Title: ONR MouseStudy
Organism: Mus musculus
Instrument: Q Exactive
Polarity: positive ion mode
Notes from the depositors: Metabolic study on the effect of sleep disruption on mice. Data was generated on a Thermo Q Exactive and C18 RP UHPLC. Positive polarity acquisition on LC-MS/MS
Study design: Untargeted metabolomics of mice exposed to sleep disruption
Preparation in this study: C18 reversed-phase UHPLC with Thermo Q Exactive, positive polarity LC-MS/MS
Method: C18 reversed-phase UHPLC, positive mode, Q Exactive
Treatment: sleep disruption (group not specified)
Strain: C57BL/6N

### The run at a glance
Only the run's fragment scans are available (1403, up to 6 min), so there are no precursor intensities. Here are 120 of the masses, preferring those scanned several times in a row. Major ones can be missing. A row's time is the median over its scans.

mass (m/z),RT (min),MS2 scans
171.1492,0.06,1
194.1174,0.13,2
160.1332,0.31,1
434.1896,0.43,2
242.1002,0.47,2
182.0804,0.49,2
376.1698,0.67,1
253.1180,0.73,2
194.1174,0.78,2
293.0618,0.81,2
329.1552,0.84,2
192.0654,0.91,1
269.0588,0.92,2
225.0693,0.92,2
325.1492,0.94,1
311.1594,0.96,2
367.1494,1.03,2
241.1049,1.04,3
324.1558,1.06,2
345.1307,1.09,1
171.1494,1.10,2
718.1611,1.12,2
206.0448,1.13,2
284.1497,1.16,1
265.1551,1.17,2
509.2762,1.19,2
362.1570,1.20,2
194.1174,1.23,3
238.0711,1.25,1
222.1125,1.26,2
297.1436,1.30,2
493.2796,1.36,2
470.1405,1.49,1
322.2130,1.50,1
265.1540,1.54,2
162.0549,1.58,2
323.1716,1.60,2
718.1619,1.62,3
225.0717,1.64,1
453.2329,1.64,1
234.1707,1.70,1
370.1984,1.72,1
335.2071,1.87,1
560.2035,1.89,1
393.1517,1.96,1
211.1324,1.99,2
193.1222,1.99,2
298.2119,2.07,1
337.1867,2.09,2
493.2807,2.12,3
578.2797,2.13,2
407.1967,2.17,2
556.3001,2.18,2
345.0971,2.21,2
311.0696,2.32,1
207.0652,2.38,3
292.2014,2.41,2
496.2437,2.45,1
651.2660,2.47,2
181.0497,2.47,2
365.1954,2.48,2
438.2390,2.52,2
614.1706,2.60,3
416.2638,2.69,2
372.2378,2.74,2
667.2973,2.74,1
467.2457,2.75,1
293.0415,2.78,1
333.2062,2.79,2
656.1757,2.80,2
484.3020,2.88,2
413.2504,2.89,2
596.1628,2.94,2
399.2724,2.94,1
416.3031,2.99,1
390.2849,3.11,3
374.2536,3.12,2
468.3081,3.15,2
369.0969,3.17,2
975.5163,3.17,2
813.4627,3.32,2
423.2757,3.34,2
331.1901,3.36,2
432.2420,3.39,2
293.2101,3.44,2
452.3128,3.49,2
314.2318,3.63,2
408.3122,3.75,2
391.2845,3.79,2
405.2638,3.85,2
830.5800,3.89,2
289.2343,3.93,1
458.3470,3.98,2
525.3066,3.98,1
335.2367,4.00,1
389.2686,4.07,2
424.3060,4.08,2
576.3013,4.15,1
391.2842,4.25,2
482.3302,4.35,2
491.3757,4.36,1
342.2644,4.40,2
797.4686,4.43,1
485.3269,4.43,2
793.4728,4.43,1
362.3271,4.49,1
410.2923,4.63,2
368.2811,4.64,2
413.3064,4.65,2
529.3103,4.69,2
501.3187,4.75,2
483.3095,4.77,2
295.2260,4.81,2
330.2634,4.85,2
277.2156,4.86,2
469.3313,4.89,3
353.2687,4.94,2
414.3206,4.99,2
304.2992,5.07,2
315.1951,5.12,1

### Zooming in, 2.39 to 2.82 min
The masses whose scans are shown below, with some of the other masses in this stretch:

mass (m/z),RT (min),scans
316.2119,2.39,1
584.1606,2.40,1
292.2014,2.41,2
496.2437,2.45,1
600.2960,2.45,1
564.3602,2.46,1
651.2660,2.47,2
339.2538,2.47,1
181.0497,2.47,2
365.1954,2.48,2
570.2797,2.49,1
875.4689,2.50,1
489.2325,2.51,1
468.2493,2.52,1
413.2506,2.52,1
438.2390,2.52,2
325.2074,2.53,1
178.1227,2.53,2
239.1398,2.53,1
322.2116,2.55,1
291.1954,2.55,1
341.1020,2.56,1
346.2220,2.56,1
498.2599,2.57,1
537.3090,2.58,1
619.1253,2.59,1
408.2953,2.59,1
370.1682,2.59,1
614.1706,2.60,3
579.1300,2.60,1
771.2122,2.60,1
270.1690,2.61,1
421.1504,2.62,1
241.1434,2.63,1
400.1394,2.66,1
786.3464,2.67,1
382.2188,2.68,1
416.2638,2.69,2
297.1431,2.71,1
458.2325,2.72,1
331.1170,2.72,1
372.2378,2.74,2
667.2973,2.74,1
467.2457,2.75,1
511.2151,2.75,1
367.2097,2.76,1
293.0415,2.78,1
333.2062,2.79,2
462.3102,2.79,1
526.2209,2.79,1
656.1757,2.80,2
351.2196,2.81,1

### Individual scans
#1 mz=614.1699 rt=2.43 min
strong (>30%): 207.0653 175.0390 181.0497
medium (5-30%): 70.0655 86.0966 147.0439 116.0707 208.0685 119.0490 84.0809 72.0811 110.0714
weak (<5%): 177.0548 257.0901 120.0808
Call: Ion formula C26H32NO16+; adduct and structure open. Estimated probability 0.94.

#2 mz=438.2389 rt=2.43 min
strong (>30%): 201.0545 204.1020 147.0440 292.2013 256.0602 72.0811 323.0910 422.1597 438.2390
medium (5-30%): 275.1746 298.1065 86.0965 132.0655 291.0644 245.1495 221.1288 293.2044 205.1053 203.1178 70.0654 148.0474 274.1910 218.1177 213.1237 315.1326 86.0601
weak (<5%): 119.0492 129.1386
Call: [M+H]+ of C25H31N3O4; probably Dicoumaroyl Spermidine, O=C(C=Cc1ccc(O)cc1)NCCCCNCCCNC(=O)C=Cc1ccc(O)cc1 or a near isomer. Estimated probability 0.80.
Structure candidates for C25H31N3O4 [M+H]+, most likely first: Dicoumaroyl Spermidine, O=C(C=Cc1ccc(O)cc1)NCCCCNCCCNC(=O)C=Cc1ccc(O)cc1: 41% | O=C1CC(c2ccc(O)cc2)NCCCN(C(=O)C=Cc2ccc(O)cc2)CCCCN1: 10% | something else: 49%

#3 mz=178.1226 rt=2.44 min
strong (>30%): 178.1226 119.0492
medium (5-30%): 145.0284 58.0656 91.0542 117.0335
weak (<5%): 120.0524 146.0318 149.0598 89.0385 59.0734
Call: Ion formula C11H16NO+; adduct and structure open. Estimated probability 1.00.
Structure candidates for C11H16NO [M]+, most likely first: (2-formylphenyl)methyl-trimethylazanium, C[N+](C)(C)Cc1ccccc1C=O: 16% | trimethyl(phenacyl)azanium, C[N+](C)(C)CC(=O)c1ccccc1: 9% | (3-formylphenyl)methyl-trimethylazanium, C[N+](C)(C)Cc1cccc(C=O)c1: 6% | something else: 69%

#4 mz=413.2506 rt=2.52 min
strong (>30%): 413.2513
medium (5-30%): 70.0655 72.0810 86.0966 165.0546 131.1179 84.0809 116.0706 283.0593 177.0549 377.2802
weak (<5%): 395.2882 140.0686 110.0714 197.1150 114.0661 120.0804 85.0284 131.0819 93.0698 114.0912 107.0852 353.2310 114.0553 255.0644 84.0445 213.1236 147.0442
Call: Losses from the precursor: C2H4O2 to 353.2310. By mass alone: 116.0706 C5H10NO2+, 86.0966 C5H12N+, 84.0809 C5H10N+, 72.0810 C4H10N+, 70.0655 C4H8N+. Possible markers: 86.0966 (leucine or isoleucine immonium), 84.0809 (lysine or pipecolate immonium), 70.0655 (proline immonium).

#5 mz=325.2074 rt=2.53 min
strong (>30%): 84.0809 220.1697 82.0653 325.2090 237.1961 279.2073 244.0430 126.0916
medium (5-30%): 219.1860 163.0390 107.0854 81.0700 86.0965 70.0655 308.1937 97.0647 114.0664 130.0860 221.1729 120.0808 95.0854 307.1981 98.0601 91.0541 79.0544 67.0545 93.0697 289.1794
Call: Losses from the precursor: H2O to 307.1981. By mass alone: 126.0916 C7H12NO+, 107.0854 C8H11+, 84.0809 C5H10N+, 82.0653 C5H8N+, 81.0700 C6H9+. Possible markers: 84.0809 (lysine or pipecolate immonium).

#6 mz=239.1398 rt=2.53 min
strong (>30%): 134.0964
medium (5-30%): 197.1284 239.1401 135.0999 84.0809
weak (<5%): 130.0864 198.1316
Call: Likely formula C12H18N2O3 ([M+H]+, ion C12H19N2O3+). Estimated probability 0.99. Likely class: Carboxylic acids and derivatives.
Structure candidates for C12H18N2O3 [M+H]+, most likely first: CC(=O)NC(CCCCn1cccc1)C(=O)O (in silico): 13% | CC(=O)c1cccn1CCCCC(N)C(=O)O (in silico): 6% | something else: 81%

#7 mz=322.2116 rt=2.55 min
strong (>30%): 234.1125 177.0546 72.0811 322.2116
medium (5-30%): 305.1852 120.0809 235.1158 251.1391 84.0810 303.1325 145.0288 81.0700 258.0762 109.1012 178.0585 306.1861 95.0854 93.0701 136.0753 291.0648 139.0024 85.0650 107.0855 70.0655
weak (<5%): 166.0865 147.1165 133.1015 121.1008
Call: Ion formula C17H28N3O3+; adduct and structure open. Estimated probability 1.00.

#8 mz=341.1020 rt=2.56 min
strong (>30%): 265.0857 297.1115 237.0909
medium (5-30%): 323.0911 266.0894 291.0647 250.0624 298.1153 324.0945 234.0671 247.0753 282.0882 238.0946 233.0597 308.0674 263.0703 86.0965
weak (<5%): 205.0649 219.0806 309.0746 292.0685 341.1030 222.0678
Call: Likely formula C19H16O6 ([M+H]+, ion C19H17O6+). Estimated probability 0.96.

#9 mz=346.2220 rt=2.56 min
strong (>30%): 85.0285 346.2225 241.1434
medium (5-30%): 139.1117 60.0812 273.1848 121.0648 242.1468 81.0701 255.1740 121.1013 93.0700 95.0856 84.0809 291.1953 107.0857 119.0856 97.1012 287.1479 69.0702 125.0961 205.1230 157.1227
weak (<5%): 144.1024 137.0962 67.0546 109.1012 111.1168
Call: acylcarnitine; CAR 10:1;O2; C17H31NO6; [M+H]+. Only the carbons, unsaturation and extra oxygens of the chain are known.

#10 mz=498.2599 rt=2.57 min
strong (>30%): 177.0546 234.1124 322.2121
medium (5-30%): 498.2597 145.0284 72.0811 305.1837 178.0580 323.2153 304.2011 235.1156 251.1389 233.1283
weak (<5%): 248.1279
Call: [M+H]+ of Di-feruloyl-spermidine (C27H35N3O6); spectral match. COc1cc(C=CC(=O)NCCCCNCCCNC(=O)C=Cc2ccc(O)c(OC)c2)ccc1O

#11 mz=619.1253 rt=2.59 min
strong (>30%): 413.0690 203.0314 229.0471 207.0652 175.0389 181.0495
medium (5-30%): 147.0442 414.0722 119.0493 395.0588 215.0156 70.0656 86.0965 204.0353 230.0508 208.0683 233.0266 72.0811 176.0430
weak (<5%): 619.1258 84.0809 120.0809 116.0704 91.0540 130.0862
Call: The ion is best explained as C16H32N2O21P+.

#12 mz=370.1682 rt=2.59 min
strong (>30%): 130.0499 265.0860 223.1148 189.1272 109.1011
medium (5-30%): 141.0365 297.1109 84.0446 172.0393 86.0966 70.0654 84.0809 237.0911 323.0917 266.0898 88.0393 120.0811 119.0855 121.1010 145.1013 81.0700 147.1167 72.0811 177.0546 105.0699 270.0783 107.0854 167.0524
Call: Ion formula probably C18H28NO5S+. Estimated probability 0.77.

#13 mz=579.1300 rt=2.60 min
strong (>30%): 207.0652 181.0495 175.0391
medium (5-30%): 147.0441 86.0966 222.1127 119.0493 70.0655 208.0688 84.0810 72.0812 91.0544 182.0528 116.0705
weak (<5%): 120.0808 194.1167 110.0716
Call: Ranked ion formulas (unconfirmed): C21H27N2O17+ 0.25. By mass alone: 91.0544 C7H7+, 86.0966 C5H12N+, 84.0810 C5H10N+, 72.0812 C4H10N+, 70.0655 C4H8N+.

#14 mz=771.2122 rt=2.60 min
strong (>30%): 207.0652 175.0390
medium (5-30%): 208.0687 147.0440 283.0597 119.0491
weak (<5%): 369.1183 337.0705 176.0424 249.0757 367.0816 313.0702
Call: Ion formula C37H39O18+; adduct and structure open. Estimated probability 0.99. Likely class: Flavonoids.

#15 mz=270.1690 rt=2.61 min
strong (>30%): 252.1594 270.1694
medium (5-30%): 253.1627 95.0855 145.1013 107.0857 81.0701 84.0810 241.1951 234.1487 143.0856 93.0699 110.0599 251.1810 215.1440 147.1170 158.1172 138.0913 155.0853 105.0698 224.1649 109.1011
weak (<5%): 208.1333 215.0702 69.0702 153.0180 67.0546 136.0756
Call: Ion formula C14H24NO4+; adduct and structure open. Estimated probability 0.90.

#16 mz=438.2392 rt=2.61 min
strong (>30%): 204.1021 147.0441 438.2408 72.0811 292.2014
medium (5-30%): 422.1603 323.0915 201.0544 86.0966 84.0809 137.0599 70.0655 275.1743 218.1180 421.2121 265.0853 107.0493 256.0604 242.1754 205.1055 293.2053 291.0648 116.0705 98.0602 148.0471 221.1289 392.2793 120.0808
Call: [M+H]+ of C25H31N3O4; probably Dicoumaroyl Spermidine, O=C(C=Cc1ccc(O)cc1)NCCCCNCCCNC(=O)C=Cc1ccc(O)cc1 or a near isomer. Estimated probability 0.80.
Structure candidates for C25H31N3O4 [M+H]+, most likely first: Dicoumaroyl Spermidine, O=C(C=Cc1ccc(O)cc1)NCCCCNCCCNC(=O)C=Cc1ccc(O)cc1: 41% | O=C1CC(c2ccc(O)cc2)NCCCN(C(=O)C=Cc2ccc(O)cc2)CCCCN1: 10% | something else: 49%

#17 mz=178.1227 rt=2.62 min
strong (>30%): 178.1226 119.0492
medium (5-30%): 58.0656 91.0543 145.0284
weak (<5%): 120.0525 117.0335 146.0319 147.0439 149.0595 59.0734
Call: Ion formula C11H16NO+; adduct and structure open. Estimated probability 1.00.
Structure candidates for C11H16NO [M]+, most likely first: (2-formylphenyl)methyl-trimethylazanium, C[N+](C)(C)Cc1ccccc1C=O: 16% | trimethyl(phenacyl)azanium, C[N+](C)(C)CC(=O)c1ccccc1: 9% | (3-formylphenyl)methyl-trimethylazanium, C[N+](C)(C)Cc1cccc(C=O)c1: 6% | something else: 69%

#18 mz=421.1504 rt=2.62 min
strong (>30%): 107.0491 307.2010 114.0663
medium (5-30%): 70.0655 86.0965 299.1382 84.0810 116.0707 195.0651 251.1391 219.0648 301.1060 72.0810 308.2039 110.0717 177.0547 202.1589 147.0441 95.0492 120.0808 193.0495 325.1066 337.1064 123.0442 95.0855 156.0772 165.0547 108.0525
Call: By mass alone: 116.0707 C5H10NO2+, 86.0965 C5H12N+, 84.0810 C5H10N+, 72.0810 C4H10N+, 70.0655 C4H8N+. Possible markers: 86.0965 (leucine or isoleucine immonium), 84.0810 (lysine or pipecolate immonium), 70.0655 (proline immonium).

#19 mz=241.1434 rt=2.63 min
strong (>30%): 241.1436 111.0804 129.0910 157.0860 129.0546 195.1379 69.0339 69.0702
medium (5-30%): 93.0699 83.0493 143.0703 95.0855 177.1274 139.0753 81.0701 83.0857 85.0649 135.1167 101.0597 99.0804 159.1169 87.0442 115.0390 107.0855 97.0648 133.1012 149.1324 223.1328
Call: Likely formula C13H20O4 ([M+H]+, ion C13H21O4+). Estimated probability 0.90.

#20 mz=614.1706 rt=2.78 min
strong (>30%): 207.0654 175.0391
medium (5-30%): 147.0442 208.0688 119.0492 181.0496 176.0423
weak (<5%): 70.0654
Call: Ion formula C26H32NO16+; adduct and structure open. Estimated probability 0.94.

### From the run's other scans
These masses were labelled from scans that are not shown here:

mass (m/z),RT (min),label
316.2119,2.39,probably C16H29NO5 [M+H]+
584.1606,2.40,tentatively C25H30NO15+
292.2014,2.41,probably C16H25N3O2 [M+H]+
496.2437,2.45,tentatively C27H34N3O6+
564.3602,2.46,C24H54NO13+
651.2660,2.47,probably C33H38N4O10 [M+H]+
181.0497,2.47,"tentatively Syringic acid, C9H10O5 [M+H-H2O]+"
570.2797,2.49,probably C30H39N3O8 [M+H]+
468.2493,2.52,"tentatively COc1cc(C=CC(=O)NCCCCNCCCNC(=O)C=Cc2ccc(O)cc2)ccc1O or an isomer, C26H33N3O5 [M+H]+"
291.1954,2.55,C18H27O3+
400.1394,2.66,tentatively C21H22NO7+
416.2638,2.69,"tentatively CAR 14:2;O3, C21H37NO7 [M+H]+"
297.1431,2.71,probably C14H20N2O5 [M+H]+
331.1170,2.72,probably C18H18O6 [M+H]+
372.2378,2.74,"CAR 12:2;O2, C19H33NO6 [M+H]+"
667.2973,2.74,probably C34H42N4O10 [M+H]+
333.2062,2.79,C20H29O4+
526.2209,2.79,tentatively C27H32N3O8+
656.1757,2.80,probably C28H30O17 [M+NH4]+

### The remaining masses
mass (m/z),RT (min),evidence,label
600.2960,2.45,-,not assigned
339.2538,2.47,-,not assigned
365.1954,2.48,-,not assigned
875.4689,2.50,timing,probably [2M+H]+ of the molecule that gives 438.2390 (likely Dicoumaroyl Spermidine or an isomer)
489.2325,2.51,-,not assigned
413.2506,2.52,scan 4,not assigned
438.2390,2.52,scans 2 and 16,"likely Dicoumaroyl Spermidine or an isomer, C25H31N3O4 [M+H]+"
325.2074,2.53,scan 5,not assigned
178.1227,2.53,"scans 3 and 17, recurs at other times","C11H16NO+ (perhaps background, or a peak's tail)"
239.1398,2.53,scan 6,probably C12H18N2O3 [M+H]+
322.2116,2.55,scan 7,C17H28N3O3+
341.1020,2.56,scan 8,probably C19H16O6 [M+H]+
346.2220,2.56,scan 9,"CAR 10:1;O2, C17H31NO6 [M+H]+"
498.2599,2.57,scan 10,"putatively Di-feruloyl-spermidine, C27H35N3O6 [M+H]+"
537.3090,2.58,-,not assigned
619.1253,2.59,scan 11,C16H32N2O21P+
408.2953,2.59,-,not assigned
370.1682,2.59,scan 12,tentatively C18H28NO5S+
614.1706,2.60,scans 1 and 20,C26H32NO16+
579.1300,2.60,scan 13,not assigned
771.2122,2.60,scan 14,C37H39O18+
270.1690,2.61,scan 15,C14H24NO4+
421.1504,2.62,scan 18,not assigned
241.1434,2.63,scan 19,probably C13H20O4 [M+H]+
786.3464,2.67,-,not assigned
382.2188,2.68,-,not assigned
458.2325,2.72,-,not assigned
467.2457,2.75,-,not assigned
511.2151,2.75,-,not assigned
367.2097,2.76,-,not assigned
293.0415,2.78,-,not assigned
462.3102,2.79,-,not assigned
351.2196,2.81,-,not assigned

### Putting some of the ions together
- At 2.52 min, 2 masses probably come from one molecule, likely Dicoumaroyl Spermidine or an isomer (C25H31N3O4): 438.2390 [M+H]+ and 875.4689 [2M+H]+.